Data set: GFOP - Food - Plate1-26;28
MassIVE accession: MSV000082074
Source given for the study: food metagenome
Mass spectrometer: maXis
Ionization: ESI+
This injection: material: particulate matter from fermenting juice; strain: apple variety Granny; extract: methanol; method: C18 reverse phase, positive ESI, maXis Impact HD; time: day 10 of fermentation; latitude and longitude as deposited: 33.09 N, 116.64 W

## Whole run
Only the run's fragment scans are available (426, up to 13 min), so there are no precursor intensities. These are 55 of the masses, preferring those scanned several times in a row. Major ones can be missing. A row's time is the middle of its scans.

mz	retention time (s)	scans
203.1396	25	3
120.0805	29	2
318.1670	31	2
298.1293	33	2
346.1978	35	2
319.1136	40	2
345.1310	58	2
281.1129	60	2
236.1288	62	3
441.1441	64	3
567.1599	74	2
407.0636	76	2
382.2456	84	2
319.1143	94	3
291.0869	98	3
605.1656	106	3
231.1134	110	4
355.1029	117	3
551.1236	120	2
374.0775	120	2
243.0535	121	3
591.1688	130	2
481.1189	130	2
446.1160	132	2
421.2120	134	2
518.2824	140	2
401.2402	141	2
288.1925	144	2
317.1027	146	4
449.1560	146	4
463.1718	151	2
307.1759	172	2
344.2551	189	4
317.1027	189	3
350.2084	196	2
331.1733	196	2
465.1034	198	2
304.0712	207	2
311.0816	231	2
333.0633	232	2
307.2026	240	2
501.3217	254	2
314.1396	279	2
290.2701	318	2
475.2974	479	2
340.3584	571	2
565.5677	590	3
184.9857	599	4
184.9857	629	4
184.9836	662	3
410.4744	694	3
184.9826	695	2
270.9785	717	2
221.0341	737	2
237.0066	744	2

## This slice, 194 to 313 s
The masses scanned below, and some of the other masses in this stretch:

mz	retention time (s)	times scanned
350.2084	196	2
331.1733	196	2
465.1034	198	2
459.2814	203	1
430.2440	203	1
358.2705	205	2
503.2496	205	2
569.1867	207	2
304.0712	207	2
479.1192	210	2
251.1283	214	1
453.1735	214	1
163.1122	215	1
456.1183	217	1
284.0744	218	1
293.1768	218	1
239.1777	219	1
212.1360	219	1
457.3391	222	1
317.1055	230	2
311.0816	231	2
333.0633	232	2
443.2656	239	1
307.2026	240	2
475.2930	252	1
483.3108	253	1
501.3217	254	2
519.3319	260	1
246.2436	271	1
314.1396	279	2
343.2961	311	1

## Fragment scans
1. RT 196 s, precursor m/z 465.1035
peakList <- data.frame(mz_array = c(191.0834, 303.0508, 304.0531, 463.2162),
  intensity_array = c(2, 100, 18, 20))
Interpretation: The ion is C21H21O12+.

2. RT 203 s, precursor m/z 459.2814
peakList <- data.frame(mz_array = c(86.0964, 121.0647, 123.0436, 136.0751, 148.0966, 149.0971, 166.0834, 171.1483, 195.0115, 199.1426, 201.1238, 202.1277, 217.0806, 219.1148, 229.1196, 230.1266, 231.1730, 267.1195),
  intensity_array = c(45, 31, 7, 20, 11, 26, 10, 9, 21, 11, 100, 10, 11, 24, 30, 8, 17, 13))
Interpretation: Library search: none. No confident formula. Low-mass fragments fit 148.0966 C6H14NO3+, 123.0436 C7H7O2+, 121.0647 C8H9O+, 86.0964 C5H12N+. Commonly read as 86.0964 (leucine or isoleucine immonium), though other structures fit.

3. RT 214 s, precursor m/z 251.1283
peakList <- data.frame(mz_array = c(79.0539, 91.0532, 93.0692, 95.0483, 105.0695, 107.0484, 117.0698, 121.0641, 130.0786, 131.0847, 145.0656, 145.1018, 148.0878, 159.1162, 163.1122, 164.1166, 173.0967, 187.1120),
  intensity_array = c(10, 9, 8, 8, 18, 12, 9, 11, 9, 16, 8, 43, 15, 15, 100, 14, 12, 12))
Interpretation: C14H19O4+; most likely C14H18O4 as [M+H]+. No structure assigned.
Peaks:
  187.1120 C13H15O+ (loss of CH2O2 + H2O)
  173.0967 C12H13O+ (loss of C2H6O3)
  163.1122 C11H15O+ (loss of C3H4O3)
  159.1162 C12H15+ (loss of C2H4O4)
  148.0878 C10H12O+•
  145.1018 C11H13+
  131.0847 C10H11+
  121.0641 C8H9O+
  117.0698 C9H9+
  107.0484 C7H7O+
  105.0695 C8H9+
  95.0483 C6H7O+
  93.0692 C7H9+
  91.0532 C7H7+
  79.0539 C6H7+

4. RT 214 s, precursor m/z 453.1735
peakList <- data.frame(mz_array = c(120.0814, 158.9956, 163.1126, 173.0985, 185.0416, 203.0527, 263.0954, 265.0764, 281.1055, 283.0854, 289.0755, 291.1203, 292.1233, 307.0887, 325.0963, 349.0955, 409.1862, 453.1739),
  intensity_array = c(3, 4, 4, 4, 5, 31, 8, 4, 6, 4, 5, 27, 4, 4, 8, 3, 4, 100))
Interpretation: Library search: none. No confident formula. Losses from the precursor: C6H10O5 to 291.1203.

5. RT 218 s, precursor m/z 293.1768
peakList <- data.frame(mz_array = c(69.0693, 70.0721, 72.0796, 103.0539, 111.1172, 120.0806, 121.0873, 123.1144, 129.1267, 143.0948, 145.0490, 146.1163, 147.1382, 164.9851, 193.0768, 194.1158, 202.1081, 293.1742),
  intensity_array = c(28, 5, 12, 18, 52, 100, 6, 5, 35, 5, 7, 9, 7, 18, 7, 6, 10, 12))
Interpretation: Ion formula probably C18H21N4+.
Peaks:
  293.1742 C18H21N4+ precursor
  120.0806 C8H10N+
  111.1172 C8H15+
  103.0539 C8H7+
  69.0693 C5H9+

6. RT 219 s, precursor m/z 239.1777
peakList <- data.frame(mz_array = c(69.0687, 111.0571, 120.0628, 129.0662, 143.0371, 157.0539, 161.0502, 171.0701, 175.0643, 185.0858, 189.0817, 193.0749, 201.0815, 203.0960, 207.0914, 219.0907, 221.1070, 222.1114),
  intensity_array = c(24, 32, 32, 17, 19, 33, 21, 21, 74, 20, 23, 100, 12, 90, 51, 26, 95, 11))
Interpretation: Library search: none. No confident formula. Low-mass fragments fit 129.0662 C5H9N2O2+.

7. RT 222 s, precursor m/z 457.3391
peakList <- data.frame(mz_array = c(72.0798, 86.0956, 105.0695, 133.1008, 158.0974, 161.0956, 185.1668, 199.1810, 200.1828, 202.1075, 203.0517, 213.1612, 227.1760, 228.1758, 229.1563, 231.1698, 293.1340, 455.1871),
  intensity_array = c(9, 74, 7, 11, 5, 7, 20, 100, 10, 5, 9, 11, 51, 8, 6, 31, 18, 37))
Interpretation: C23H45N4O5+; most likely C23H44N4O5 as [M+H]+. No structure assigned.
Peaks:
  231.1698 C11H23N2O3+
  227.1760 C12H23N2O2+
  202.1075 C9H16NO4+
  199.1810 C11H23N2O+
  161.0956 C11H13O+
  133.1008 C10H13+
  105.0695 C8H9+
  86.0956 C5H12N+
  72.0798 C4H10N+

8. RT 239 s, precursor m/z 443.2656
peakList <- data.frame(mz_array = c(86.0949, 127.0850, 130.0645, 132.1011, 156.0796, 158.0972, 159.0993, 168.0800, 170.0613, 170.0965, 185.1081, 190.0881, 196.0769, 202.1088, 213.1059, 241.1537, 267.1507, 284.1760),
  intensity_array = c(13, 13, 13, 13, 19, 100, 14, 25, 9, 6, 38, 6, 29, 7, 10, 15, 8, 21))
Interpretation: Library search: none. No confident formula. Low-mass fragments fit 170.0965 C12H12N+, 130.0645 C9H8N+.

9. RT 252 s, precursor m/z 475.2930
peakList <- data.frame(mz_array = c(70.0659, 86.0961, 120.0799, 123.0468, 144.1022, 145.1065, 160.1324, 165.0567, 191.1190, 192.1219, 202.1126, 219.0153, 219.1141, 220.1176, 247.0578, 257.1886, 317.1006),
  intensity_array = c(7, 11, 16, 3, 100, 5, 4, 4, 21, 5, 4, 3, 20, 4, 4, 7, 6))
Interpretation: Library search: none. No confident formula. Low-mass fragments fit 144.1022 C7H14NO2+, 86.0961 C5H12N+.

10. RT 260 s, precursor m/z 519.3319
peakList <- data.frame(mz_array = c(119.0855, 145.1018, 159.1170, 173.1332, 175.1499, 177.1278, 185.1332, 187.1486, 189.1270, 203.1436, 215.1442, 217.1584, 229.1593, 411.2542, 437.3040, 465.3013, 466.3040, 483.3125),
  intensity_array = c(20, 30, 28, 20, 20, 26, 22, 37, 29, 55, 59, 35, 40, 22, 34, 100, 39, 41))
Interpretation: C30H47O7+; most likely C30H46O7 as [M+H]+. No structure assigned.
Peaks:
  437.3040 C29H41O3+
  229.1593 C16H21O+
  217.1584 C15H21O+
  203.1436 C14H19O+
  189.1270 C13H17O+
  187.1486 C14H19+
  185.1332 C14H17+
  177.1278 C12H17O+
  173.1332 C13H17+
  159.1170 C12H15+
  145.1018 C11H13+
  119.0855 C9H11+

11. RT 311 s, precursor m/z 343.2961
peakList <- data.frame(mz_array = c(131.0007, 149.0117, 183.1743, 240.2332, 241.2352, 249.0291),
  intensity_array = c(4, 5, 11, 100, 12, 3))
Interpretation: The ion is C19H39N2O3+. This scan alone may not settle the call.

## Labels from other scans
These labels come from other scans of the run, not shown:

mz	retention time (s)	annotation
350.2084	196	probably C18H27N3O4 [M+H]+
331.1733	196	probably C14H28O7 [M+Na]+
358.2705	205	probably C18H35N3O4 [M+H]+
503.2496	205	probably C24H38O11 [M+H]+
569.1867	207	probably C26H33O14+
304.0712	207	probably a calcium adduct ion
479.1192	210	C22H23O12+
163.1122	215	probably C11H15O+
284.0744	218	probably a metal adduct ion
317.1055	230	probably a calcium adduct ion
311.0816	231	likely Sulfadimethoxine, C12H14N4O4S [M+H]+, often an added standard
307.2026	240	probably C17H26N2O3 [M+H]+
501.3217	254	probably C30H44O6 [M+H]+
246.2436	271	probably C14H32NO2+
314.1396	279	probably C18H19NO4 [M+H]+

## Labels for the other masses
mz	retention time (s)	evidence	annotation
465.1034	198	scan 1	probably C21H21O12+
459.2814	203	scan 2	unknown
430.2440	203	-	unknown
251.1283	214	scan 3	probably C14H18O4 [M+H]+
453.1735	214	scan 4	unknown
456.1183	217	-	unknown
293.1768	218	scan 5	tentatively C18H21N4+
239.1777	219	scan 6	unknown
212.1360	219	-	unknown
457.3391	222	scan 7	probably C23H44N4O5 [M+H]+
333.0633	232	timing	probably [M+Na]+ of the molecule that gives 311.0816 (likely Sulfadimethoxine), often an added standard
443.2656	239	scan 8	unknown
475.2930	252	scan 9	unknown
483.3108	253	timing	probably [M+H-H2O]+ of the molecule that gives 501.3217 (C30H44O6)
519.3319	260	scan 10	probably C30H46O7 [M+H]+
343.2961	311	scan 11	probably C19H39N2O3+

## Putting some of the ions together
- At 231 s, 2 masses probably come from one molecule, likely Sulfadimethoxine (C12H14N4O4S), often an added standard: 311.0816 [M+H]+ and 333.0633 [M+Na]+.
- At 254 s, 2 masses probably come from one molecule, C30H44O6: 501.3217 [M+H]+ and 483.3108 [M+H-H2O]+.